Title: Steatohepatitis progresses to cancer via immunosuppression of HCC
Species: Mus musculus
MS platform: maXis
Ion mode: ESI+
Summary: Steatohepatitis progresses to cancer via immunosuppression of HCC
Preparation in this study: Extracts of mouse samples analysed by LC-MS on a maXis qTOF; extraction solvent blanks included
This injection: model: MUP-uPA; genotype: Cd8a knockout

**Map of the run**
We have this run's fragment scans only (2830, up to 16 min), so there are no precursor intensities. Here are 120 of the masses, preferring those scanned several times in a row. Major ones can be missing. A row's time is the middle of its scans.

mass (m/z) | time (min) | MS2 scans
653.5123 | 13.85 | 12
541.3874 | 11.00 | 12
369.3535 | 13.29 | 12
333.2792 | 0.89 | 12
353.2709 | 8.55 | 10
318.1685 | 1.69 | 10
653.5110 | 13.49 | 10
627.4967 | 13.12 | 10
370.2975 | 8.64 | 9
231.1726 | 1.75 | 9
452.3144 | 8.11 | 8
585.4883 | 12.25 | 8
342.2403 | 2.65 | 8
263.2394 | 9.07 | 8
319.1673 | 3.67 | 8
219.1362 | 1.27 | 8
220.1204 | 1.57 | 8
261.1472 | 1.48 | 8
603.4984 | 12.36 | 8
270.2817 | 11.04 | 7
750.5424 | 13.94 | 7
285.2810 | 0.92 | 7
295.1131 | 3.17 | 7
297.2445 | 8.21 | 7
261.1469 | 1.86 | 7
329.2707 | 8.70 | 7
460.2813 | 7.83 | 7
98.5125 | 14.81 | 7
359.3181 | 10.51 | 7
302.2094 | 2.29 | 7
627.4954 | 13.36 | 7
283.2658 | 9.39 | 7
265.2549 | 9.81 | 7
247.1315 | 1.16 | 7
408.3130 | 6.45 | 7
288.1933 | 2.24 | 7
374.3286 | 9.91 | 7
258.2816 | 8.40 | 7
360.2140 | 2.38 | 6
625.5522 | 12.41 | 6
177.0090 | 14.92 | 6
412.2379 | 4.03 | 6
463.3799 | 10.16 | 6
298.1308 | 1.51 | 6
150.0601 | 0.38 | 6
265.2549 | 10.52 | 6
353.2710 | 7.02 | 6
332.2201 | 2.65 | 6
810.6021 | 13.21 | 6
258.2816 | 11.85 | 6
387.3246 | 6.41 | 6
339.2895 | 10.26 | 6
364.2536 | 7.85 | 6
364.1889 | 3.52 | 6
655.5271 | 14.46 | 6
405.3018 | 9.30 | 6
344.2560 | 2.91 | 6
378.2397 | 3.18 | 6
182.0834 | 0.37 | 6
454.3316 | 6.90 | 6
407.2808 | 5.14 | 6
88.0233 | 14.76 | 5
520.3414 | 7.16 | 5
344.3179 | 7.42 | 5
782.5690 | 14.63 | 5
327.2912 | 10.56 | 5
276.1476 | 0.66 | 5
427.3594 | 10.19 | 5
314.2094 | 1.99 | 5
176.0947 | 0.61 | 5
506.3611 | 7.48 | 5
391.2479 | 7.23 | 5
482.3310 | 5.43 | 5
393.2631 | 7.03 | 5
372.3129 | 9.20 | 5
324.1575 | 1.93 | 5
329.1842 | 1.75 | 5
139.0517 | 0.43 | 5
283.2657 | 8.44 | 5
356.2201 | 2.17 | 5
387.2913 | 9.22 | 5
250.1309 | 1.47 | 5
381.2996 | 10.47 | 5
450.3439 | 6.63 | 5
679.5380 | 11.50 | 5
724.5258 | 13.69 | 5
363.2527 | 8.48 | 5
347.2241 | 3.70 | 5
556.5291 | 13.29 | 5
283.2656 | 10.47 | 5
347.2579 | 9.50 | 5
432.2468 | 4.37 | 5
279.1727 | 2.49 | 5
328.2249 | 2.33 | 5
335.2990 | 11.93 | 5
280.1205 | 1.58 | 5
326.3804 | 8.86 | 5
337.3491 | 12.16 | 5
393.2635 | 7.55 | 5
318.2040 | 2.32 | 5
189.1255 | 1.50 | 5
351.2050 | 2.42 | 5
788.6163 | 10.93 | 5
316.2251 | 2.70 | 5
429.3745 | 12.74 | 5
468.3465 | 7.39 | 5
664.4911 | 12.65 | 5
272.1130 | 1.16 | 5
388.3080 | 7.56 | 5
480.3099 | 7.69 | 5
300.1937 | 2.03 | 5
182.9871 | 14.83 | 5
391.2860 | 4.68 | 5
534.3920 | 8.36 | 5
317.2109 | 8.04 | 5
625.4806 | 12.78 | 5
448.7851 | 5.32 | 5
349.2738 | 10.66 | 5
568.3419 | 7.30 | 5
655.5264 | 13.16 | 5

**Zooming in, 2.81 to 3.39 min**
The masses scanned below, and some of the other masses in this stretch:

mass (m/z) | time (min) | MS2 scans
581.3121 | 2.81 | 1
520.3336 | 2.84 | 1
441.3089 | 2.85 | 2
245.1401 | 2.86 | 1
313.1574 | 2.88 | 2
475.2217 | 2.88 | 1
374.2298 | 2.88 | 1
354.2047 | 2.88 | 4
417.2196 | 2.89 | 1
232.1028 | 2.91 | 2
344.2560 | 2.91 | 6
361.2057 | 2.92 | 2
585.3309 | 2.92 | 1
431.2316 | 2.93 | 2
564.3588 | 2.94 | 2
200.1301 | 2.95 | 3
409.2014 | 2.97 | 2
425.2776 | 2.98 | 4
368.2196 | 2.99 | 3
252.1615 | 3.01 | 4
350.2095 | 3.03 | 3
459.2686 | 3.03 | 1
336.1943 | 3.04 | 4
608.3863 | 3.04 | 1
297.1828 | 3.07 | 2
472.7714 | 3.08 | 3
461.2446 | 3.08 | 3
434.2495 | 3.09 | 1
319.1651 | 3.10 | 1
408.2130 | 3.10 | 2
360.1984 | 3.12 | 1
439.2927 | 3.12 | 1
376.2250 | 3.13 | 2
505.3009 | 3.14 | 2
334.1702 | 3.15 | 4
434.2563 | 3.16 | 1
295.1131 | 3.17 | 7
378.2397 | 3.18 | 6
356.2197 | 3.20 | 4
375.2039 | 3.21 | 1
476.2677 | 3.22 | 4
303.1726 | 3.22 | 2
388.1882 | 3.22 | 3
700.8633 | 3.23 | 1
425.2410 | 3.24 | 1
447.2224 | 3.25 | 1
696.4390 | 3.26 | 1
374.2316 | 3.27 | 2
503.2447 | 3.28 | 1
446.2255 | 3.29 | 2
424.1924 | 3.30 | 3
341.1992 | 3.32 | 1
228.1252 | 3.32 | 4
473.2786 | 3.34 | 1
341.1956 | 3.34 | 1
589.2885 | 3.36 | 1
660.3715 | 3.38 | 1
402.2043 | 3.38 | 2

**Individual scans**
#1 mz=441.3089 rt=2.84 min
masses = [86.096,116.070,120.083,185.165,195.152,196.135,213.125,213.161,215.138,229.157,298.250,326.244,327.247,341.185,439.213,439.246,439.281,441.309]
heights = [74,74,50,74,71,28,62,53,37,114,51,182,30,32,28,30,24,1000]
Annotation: C22H41N4O5+; most likely C22H40N4O5 as [M+H]+. No structure assigned. Confidence 0.91.
Peaks: 441.309 C22H41N4O5+ precursor; 341.185 C15H25N4O5+ loss of C7H16; 326.244 C17H32N3O3+ loss of C5H9NO2; 298.250 C16H32N3O2+ loss of C6H9NO3; 229.157 C11H21N2O3+; 213.161 C11H21N2O2+; 213.125 C10H17N2O3+; 196.135 C11H18NO2+; 195.152 C11H19N2O+; 185.165 C10H21N2O+; 116.070 C5H10NO2+; 86.096 C5H12N+

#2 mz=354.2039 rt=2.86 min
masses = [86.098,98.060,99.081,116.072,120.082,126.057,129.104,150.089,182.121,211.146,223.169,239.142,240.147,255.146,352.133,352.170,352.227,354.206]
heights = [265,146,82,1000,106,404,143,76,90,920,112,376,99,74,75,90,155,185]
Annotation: C17H28N3O5+; most likely C17H27N3O5 as [M+H]+. No structure assigned. Confidence 0.92. Class: Carboxylic acids and derivatives.
Peaks: 354.206 C17H28N3O5+ precursor; 211.146 C11H19N2O2+ loss of C6H9NO3; 129.104 C6H13N2O+; 126.057 C6H8NO2+; 120.082 C8H10N+; 116.072 C5H10NO2+; 99.081 C6H11O+; 98.060 C5H8NO+; 86.098 C5H12N+
Chance of each structure for C17H27N3O5 [M+H]+: CCC(C)C(NC(=O)C1CCCN1C=O)C(=O)N1CCCC1C(=O)O (in silico) 0.12; CC(C)CC(NC(=O)C1CCCN1C=O)C(=O)N1CCCC1C(=O)O (in silico) 0.06; none of these 0.82

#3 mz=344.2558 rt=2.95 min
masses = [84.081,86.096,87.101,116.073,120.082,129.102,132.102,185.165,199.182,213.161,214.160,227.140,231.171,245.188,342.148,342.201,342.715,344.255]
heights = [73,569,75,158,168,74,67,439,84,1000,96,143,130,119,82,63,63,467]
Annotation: C17H34N3O4+; most likely C17H33N3O4 as [M+H]+. No structure assigned. Confidence 0.94. Class: Polypeptides.
Peaks: 344.255 C17H34N3O4+ precursor; 245.188 C12H25N2O3+ loss of C5H9NO; 231.171 C11H23N2O3+ loss of C6H11NO; 227.140 C11H19N2O3+ loss of C6H15NO; 214.160 C15H20N+; 213.161 C11H21N2O2+ loss of C6H13NO2; 199.182 C11H23N2O+ loss of C6H11NO3; 185.165 C10H21N2O+ loss of C7H13NO3; 132.102 C6H14NO2+; 129.102 C6H13N2O+; 120.082 C8H10N+; 86.096 C5H12N+; 84.081 C5H10N+

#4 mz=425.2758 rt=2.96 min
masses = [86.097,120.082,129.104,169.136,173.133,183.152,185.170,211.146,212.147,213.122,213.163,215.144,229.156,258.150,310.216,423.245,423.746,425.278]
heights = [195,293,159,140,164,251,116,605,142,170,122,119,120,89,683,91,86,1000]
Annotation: C21H37N4O5+; most likely C21H36N4O5 as [M+H]+. No structure assigned. Confidence 0.94.
Peaks: 425.278 C21H37N4O5+ precursor; 310.216 C16H28N3O3+ loss of C5H9NO2; 229.156 C11H21N2O3+ loss of C10H16N2O2; 215.144 C15H19O+; 213.163 C11H21N2O2+; 213.122 C5H17N4O5+; 211.146 C11H19N2O2+; 173.133 C13H17+; 129.104 C6H13N2O+; 120.082 C8H10N+; 86.097 C5H12N+
Chance of each structure for C21H36N4O5 [M+H]+: CC(C)CC(N)C(=O)N1CCCC1C(=O)NC(C(=O)N1CCCC1C(=O)O)C(C)C (in silico) 0.09; CCC(C)C(N)C(=O)N1CCCC1C(=O)NC(C(=O)N1CCCC1C(=O)O)C(C)C (in silico) 0.03; none of these 0.88

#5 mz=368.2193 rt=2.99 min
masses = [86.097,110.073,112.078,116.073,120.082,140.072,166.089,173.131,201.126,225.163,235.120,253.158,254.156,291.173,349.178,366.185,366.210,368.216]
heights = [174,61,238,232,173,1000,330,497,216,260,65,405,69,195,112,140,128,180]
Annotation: C18H30N3O5+; most likely C18H29N3O5 as [M+H]+. No structure assigned. Confidence 0.91. Class: Polypeptides.
Peaks: 368.216 C18H30N3O5+ precursor; 291.173 C16H23N2O3+ loss of C2H7NO2; 254.156 C17H20NO+; 253.158 C13H21N2O3+ loss of C5H9NO2; 225.163 C12H21N2O2+ loss of C6H9NO3; 201.126 C9H17N2O3+ loss of C9H13NO2; 140.072 C7H10NO2+; 120.082 C8H10N+; 110.073 C5H8N3+; 86.097 C5H12N+
Chance of each structure for C18H29N3O5 [M+H]+: CCC(C)C(NC(=O)C1CCCN1C(C)=O)C(=O)N1CCCC1C(=O)O (in silico) 0.09; CC(=O)N1CCCC1C(=O)NC(CC(C)C)C(=O)N1CCCC1C(=O)O (in silico) 0.05; none of these 0.86

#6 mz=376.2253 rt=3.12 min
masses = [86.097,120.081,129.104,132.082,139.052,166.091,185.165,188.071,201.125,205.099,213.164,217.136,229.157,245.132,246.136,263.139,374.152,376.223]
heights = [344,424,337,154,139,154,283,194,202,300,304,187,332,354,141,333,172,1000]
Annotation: C20H30N3O4+; most likely C20H29N3O4 as [M+H]+. No structure assigned. A better scan would help confirm this. Confidence 0.77.
Peaks: 376.223 C20H30N3O4+ precursor; 263.139 C14H19N2O3+ loss of C6H11NO; 229.157 C11H21N2O3+ loss of C9H9NO; 217.136 C13H17N2O+ loss of C7H13NO3; 213.164 C16H21+ loss of C4H9N3O4; 205.099 C11H13N2O2+ loss of C9H17NO2; 201.125 C9H17N2O3+ loss of C11H13NO; 188.071 C11H10NO2+ loss of C9H20N2O2; 185.165 C10H21N2O+ loss of C10H9NO3; 139.052 C6H7N2O2+; 132.082 C9H10N+; 129.104 C6H13N2O+; 120.081 C8H10N+; 86.097 C5H12N+
Chance of each structure for C20H29N3O4 [M+H]+: Phe-Pro-Ile, CCC(C)C(NC(=O)C1CCCN1C(=O)C(N)Cc1ccccc1)C(=O)O 0.17; Leu-Phe-Pro, CC(C)CC(N)C(=O)NC(Cc1ccccc1)C(=O)N1CCCC1C(=O)O 0.04; Ile-Phe-Pro, CCC(C)C(N)C(=O)NC(Cc1ccccc1)C(=O)N1CCCC1C(=O)O 0.03; none of these 0.76

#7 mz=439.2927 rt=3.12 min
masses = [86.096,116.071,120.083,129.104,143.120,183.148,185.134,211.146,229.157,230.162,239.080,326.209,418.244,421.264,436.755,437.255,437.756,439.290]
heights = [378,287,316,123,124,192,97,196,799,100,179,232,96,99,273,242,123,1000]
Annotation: C22H39N4O5+; most likely C22H38N4O5 as [M+H]+. No structure assigned. Confidence 0.92. Class: Polypeptides. A better scan would help confirm this.
Peaks: 439.290 C22H39N4O5+ precursor; 326.209 C16H28N3O4+ loss of C6H11NO; 229.157 C11H21N2O3+; 211.146 C11H19N2O2+; 185.134 C14H17+; 143.120 C7H15N2O+; 129.104 C6H13N2O+; 120.083 C8H10N+; 116.071 C5H10NO2+; 86.096 C5H12N+
Chance of each structure for C22H38N4O5 [M+H]+: CCC(C)C(N)C(=O)N1CCCC1C(=O)NC(CC(C)C)C(=O)N1CCCC1C(=O)O (in silico) 0.06; CC(C)CC(N)C(=O)N1CCCC1C(=O)NC(CC(C)C)C(=O)N1CCCC1C(=O)O (in silico) 0.06; CCC(C)C(NC(=O)C1CCCN1C(=O)C(N)CC(C)C)C(=O)N1CCCC1C(=O)O (in silico) 0.04; none of these 0.84

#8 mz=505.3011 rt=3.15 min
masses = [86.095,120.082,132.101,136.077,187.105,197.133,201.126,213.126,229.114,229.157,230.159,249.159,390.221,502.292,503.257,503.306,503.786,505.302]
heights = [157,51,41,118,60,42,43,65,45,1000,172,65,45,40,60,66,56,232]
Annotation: Tentatively CCC(C)C(NC(=O)C1CCCN1C(=O)C(NC(=O)C(N)Cc1ccc(O)cc1)C(C)CC)C(=O)O or a related isomer (C26H40N4O6, [M+H]+). A better scan would help confirm this. Confidence 0.52.
Peaks: 505.302 C26H41N4O6+ precursor; 390.221 C24H28N3O2+; 229.157 C11H21N2O3+; 229.114 C5H17N4O6+; 213.126 C10H17N2O3+; 201.126 C9H17N2O3+; 197.133 C15H17+; 136.077 C8H10NO+; 120.082 C8H10N+
Chance of each structure for C26H40N4O6 [M+H]+: CCC(C)C(NC(=O)C1CCCN1C(=O)C(NC(=O)C(N)Cc1ccc(O)cc1)C(C)CC)C(=O)O 0.34; CCC(C)C(NC(=O)C1CCCN1C(=O)C(CC(C)C)NC(=O)C(N)Cc1ccc(O)cc1)C(=O)O (in silico) 0.03; none of these 0.63

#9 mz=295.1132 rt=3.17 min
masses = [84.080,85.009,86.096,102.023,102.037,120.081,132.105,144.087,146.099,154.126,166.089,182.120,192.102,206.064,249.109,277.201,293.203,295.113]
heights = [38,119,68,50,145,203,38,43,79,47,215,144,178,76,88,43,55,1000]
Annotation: C14H19N2O3S+; most likely C14H18N2O3S as [M+H]+. No structure assigned.

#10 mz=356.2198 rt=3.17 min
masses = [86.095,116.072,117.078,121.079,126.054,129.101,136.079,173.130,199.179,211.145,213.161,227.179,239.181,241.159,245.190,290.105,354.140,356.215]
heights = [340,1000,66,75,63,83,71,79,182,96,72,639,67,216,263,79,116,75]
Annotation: Tentative composition C17H30N3O5+. A better scan would help confirm this. Confidence 0.81.
Peaks: 213.161 C11H21N2O2+ loss of C6H9NO3; 211.145 C11H19N2O2+ loss of C6H11NO3; 173.130 C8H17N2O2+ loss of C9H13NO3; 116.072 C5H10NO2+

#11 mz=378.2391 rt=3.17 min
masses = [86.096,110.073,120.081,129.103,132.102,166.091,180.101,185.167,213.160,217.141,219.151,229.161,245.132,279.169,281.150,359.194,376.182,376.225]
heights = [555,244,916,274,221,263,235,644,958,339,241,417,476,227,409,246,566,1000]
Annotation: Tentative composition C20H32N3O4+. Confidence 0.59.
Peaks: 281.150 C14H21N2O4+ loss of C6H11N; 245.132 C19H17+; 229.161 C16H21O+ loss of C4H11N3O3; 219.151 C13H19N2O+ loss of C7H13NO3; 213.160 C11H21N2O2+ loss of C9H11NO2; 185.167 C10H21N2O+ loss of C10H11NO3; 180.101 C10H14NO2+ loss of C10H18N2O2; 132.102 C6H14NO2+; 129.103 C6H13N2O+; 120.081 C8H10N+; 110.073 C5H8N3+; 86.096 C5H12N+

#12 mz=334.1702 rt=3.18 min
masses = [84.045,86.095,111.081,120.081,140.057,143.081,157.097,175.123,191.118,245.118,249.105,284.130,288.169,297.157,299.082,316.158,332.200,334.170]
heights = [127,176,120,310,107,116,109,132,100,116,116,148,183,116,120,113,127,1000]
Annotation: Mass differences fit H2O to 316.158. Small ions: 120.081 C8H10N+, 84.045 C4H6NO+. Often a marker: 120.081 (phenylalanine immonium), 84.045 (glutamate or glutamine fragment); isomers are possible.

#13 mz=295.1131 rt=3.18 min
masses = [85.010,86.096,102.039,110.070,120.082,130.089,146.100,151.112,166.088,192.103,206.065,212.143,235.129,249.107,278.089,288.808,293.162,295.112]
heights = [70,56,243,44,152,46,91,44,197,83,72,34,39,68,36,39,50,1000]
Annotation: C14H19N2O3S+; most likely C14H18N2O3S as [M+H]+. No structure assigned. A better scan would help confirm this. Confidence 0.70.
Peaks: 295.112 C14H19N2O3S+ precursor; 249.107 C13H17N2OS+ loss of CH2O2; 206.065 C11H12NOS+ loss of C3H7NO2; 192.103 C11H14NO2+ loss of C3H5NOS; 166.088 C9H12NO2+ loss of C5H7NOS; 151.112 C10H15O+ loss of C4H4N2O2S; 120.082 C8H10N+ loss of C6H9NO3S; 102.039 C4H8NS+ loss of C10H11NO3; 86.096 C5H12N+; 85.010 C4H5S+

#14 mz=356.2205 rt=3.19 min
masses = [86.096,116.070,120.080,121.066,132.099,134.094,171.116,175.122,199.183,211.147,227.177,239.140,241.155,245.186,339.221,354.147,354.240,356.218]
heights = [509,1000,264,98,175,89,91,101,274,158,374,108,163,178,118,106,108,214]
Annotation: Tentative composition C17H30N3O5+. A better scan would help confirm this. Confidence 0.81.
Peaks: 356.218 C17H30N3O5+ precursor; 245.186 C12H25N2O3+ loss of C5H5NO2; 241.155 C12H21N2O3+ loss of C5H9NO2; 239.140 C12H19N2O3+ loss of C5H11NO2; 227.177 C12H23N2O2+ loss of C5H7NO3; 199.183 C11H23N2O+ loss of C6H7NO4; 134.094 C4H12N3O2+; 121.066 C8H9O+; 120.080 C8H10N+; 116.070 C5H10NO2+; 86.096 C5H12N+

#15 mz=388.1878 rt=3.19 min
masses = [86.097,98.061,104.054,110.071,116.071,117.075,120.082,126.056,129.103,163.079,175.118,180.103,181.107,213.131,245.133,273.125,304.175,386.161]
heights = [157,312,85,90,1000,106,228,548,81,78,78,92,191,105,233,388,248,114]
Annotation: C20H26N3O5+; most likely C20H25N3O5 as [M+H]+. No structure assigned. Confidence 0.93. Class: Carboxylic acids and derivatives.
Peaks: 273.125 C15H17N2O3+ loss of C5H9NO2; 245.133 C19H17+; 180.103 C10H14NO2+; 129.103 C6H13N2O+; 126.056 C6H8NO2+; 120.082 C8H10N+; 116.071 C5H10NO2+; 110.071 C5H8N3+; 98.061 C5H8NO+; 86.097 C5H12N+
Chance of each structure for C20H25N3O5 [M+H]+: O=CN1CCCC1C(=O)NC(Cc1ccccc1)C(=O)N1CCCC1C(=O)O (in silico) 0.20; none of these 0.80

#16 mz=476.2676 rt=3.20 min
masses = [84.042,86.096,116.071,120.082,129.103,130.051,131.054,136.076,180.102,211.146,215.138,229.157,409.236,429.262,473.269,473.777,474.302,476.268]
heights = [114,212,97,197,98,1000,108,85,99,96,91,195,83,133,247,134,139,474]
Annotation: Small ions: 130.051 C5H8NO3+, 120.082 C8H10N+, 116.071 C5H10NO2+, 86.096 C5H12N+. Often a marker: 120.082 (phenylalanine immonium), 86.096 (leucine or isoleucine immonium); isomers are possible.

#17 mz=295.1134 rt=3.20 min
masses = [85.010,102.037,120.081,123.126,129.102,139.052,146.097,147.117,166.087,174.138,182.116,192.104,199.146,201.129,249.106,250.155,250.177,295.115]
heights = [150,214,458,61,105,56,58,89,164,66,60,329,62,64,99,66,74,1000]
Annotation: C14H19N2O3S+; most likely C14H18N2O3S as [M+H]+. No structure assigned. A better scan would help confirm this. Confidence 0.72.
Peaks: 295.115 C14H19N2O3S+ precursor; 249.106 C13H17N2OS+ loss of CH2O2; 201.129 C14H17O+ loss of H2N2O2S; 192.104 C11H14NO2+ loss of C3H5NOS; 166.087 C9H12NO2+ loss of C5H7NOS; 147.117 C11H15+ loss of C3H4N2O3S; 146.097 C10H12N+ loss of C4H7NO3S; 129.102 C6H13N2O+ loss of C8H6O2S; 120.081 C8H10N+ loss of C6H9NO3S; 102.037 C4H8NS+ loss of C10H11NO3; 85.010 C4H5S+

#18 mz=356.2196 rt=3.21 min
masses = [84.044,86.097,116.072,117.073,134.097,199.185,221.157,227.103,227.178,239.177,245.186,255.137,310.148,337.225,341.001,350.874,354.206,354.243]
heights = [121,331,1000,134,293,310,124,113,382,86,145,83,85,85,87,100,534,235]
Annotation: Tentative composition C17H30N3O5+. Confidence 0.77.
Peaks: 255.137 C12H19N2O4+ loss of C5H11NO; 245.186 C12H25N2O3+ loss of C5H5NO2; 239.177 C13H23N2O2+ loss of C4H7NO3; 227.178 C12H23N2O2+ loss of C5H7NO3; 227.103 C10H15N2O4+ loss of C7H15NO; 134.097 C9H12N+; 116.072 C5H10NO2+; 86.097 C5H12N+; 84.044 C4H6NO+

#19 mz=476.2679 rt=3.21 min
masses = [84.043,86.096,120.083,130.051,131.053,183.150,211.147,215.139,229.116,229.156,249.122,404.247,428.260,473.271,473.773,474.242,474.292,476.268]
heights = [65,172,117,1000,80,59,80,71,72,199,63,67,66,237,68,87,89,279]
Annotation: Small ions: 130.051 C5H8NO3+, 120.083 C8H10N+, 86.096 C5H12N+. Often a marker: 86.096 (leucine or isoleucine immonium); isomers are possible.

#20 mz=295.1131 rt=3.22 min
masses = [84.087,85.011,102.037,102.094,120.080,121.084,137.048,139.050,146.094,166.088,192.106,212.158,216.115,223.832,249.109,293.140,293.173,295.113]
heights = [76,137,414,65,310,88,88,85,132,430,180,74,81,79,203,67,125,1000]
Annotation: C14H19N2O3S+; most likely C14H18N2O3S as [M+H]+. No structure assigned. A better scan would help confirm this. Confidence 0.74.
Peaks: 295.113 C14H19N2O3S+ precursor; 249.109 C13H17N2OS+ loss of CH2O2; 166.088 C9H12NO2+ loss of C5H7NOS; 139.050 C6H7N2O2+ loss of C8H12OS; 120.080 C8H10N+ loss of C6H9NO3S; 102.037 C4H8NS+ loss of C10H11NO3; 85.011 C4H5S+

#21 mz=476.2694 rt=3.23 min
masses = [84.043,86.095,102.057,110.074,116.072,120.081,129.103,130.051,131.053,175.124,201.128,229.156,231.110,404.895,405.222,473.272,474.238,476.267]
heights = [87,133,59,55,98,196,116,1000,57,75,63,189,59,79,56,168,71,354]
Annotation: Tentative composition C26H38NO7+. This spectrum alone may not be enough to confirm it. Confidence 0.56.
Peaks: 476.267 C26H38NO7+ precursor; 201.128 C14H17O+; 130.051 C5H8NO3+; 120.081 C8H10N+; 116.072 C5H10NO2+

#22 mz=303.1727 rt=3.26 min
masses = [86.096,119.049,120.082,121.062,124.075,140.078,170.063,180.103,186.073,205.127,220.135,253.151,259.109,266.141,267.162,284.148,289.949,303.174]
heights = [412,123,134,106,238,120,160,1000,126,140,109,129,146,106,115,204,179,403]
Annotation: C17H23N2O3+; most likely C17H22N2O3 as [M+H]+. No structure assigned. A better scan would help confirm this. Confidence 0.77.
Peaks: 303.174 C17H23N2O3+ precursor; 259.109 C14H15N2O3+ loss of C3H8; 220.135 C13H18NO2+ loss of C4H5NO; 180.103 C10H14NO2+ loss of C7H9NO; 121.062 C3H9N2O3+ loss of C14H14; 120.082 C8H10N+ loss of C9H13NO3; 119.049 C8H7O+ loss of C9H16N2O2; 86.096 C5H12N+

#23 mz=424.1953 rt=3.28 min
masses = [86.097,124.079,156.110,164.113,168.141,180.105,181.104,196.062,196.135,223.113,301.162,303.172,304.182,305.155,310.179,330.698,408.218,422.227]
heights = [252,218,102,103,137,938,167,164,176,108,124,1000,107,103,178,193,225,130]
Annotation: Small ions: 86.097 C5H12N+. Often a marker: 86.097 (leucine or isoleucine immonium); isomers are possible.

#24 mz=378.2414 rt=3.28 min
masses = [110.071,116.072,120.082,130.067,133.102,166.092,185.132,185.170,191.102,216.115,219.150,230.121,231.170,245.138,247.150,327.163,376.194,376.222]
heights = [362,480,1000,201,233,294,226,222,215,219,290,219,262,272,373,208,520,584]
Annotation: C20H32N3O4+; most likely C20H31N3O4 as [M+H]+. No structure assigned. A better scan would help confirm this. Confidence 0.92.
Peaks: 247.150 C19H19+; 231.170 C11H23N2O3+ loss of C9H9NO; 230.121 C14H16NO2+ loss of C6H16N2O2; 219.150 C13H19N2O+ loss of C7H13NO3; 216.115 C12H14N3O+ loss of C8H18O3; 191.102 C7H15N2O4+ loss of C13H17N; 185.132 C14H17+ loss of C6H15N3O4; 133.102 C10H13+; 120.082 C8H10N+; 116.072 C5H10NO2+; 110.071 C5H8N3+
Chance of each structure for C20H31N3O4 [M+H]+: Phe-Val-Leu, CC(C)CC(NC(=O)C(NC(=O)C(N)Cc1ccccc1)C(C)C)C(=O)O 0.14; Phe-Val-Ile, CCC(C)C(NC(=O)C(NC(=O)C(N)Cc1ccccc1)C(C)C)C(=O)O 0.06; none of these 0.80

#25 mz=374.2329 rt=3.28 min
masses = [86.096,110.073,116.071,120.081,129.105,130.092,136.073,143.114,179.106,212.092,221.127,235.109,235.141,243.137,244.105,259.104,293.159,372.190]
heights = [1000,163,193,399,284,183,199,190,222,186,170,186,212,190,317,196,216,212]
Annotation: Small ions: 120.081 C8H10N+, 116.071 C5H10NO2+, 86.096 C5H12N+. Often a marker: 120.081 (phenylalanine immonium), 86.096 (leucine or isoleucine immonium); isomers are possible.

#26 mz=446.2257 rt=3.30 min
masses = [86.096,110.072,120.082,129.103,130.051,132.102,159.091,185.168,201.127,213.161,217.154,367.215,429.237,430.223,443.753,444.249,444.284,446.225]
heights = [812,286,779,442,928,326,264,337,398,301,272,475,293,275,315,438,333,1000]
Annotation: Tentative composition C18H32N5O8+. This spectrum alone may not be enough to confirm it. Confidence 0.53.
Peaks: 446.225 C18H32N5O8+ precursor; 213.161 C11H21N2O2+; 159.091 C10H11N2+; 132.102 C6H14NO2+; 130.051 C5H8NO3+; 129.103 C6H13N2O+; 120.082 C8H10N+; 110.072 C5H8N3+; 86.096 C5H12N+

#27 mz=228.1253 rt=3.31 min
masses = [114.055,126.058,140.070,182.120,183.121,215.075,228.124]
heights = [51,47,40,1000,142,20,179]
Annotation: C11H18NO4+; most likely C11H17NO4 as [M+H]+. No structure assigned. Confidence 0.88. Class: Carboxylic acids and derivatives. A better scan would help confirm this.
Peaks: 228.124 C11H18NO4+ precursor; 182.120 C10H16NO2+ loss of CH2O2; 114.055 C5H8NO2+ loss of C6H10O2

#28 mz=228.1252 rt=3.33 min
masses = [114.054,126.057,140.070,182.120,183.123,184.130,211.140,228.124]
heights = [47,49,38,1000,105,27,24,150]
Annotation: C11H18NO4+; most likely C11H17NO4 as [M+H]+. No structure assigned. Confidence 0.91. Class: Carboxylic acids and derivatives. A better scan would help confirm this.
Peaks: 228.124 C11H18NO4+ precursor; 182.120 C10H16NO2+ loss of CH2O2

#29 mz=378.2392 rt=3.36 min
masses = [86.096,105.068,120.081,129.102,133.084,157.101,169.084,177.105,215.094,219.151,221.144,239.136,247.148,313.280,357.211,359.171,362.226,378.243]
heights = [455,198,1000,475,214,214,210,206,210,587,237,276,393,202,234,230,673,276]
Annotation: C20H32N3O4+; most likely C20H31N3O4 as [M+H]+. No structure assigned. A better scan would help confirm this. Confidence 0.73.
Peaks: 378.243 C20H32N3O4+ precursor; 247.148 C19H19+; 219.151 C13H19N2O+ loss of C7H13NO3; 157.101 C12H13+; 129.102 C6H13N2O+; 120.081 C8H10N+; 86.096 C5H12N+
Chance of each structure for C20H31N3O4 [M+H]+: Phe-Val-Leu, CC(C)CC(NC(=O)C(NC(=O)C(N)Cc1ccccc1)C(C)C)C(=O)O 0.18; Phe-Leu-Val, CC(C)CC(NC(=O)C(N)Cc1ccccc1)C(=O)NC(C(=O)O)C(C)C 0.04; Phe-Val-Ile, CCC(C)C(NC(=O)C(NC(=O)C(N)Cc1ccccc1)C(C)C)C(=O)O 0.04; none of these 0.74

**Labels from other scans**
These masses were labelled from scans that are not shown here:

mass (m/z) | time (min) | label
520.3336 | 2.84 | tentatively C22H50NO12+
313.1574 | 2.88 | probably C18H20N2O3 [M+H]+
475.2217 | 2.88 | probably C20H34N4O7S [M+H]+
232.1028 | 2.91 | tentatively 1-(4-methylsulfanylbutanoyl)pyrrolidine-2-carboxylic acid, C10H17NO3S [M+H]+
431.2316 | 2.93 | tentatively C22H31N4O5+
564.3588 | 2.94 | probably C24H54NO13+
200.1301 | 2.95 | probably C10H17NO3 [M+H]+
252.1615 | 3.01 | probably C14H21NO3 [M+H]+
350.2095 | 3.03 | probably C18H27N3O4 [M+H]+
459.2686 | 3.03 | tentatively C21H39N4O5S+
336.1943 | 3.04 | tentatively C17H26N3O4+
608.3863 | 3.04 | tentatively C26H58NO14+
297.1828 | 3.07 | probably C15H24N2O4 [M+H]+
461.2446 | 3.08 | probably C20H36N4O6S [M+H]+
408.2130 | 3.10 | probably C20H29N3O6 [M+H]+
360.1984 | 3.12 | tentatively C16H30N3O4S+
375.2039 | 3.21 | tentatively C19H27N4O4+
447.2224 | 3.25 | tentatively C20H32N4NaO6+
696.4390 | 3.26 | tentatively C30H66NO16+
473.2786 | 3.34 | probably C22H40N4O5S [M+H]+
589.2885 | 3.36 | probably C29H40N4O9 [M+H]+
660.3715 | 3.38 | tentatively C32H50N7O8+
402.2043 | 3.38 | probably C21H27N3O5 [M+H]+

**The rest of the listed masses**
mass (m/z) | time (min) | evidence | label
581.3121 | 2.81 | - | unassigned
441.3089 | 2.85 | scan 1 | probably C22H40N4O5 [M+H]+
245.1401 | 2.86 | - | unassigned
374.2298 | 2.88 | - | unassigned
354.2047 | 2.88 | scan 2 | probably C17H27N3O5 [M+H]+
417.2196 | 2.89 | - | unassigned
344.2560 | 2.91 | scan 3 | probably C17H33N3O4 [M+H]+
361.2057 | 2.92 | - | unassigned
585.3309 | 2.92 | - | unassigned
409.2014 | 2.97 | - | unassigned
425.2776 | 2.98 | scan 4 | probably C21H36N4O5 [M+H]+
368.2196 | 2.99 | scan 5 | probably C18H29N3O5 [M+H]+
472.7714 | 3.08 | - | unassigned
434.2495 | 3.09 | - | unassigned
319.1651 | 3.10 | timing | probably [M+Na]+ of the molecule that gives 297.1828 (C15H24N2O4)
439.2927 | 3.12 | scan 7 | probably C22H38N4O5 [M+H]+
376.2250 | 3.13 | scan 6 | probably C20H29N3O4 [M+H]+
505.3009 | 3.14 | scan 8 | tentatively CCC(C)C(NC(=O)C1CCCN1C(=O)C(NC(=O)C(N)Cc1ccc(O)cc1)C(C)CC)C(=O)O or an isomer, C26H40N4O6 [M+H]+
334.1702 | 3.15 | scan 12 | unassigned
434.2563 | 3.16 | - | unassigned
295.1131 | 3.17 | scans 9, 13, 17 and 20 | probably C14H18N2O3S [M+H]+
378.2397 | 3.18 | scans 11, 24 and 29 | probably C20H31N3O4 [M+H]+
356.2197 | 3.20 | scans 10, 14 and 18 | tentatively C17H30N3O5+
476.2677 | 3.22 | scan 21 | tentatively C26H38NO7+
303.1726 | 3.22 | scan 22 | probably C17H22N2O3 [M+H]+
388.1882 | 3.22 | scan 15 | probably C20H25N3O5 [M+H]+
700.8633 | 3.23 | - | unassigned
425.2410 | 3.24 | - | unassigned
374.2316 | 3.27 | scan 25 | unassigned
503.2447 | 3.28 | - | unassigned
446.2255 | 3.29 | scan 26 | tentatively C18H32N5O8+
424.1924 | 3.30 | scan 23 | unassigned
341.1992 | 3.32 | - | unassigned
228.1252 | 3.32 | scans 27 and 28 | probably C11H17NO4 [M+H]+
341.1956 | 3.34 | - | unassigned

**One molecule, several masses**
- At 3.07 min, 2 masses probably come from one molecule, C15H24N2O4: 297.1828 [M+H]+ and 319.1651 [M+Na]+.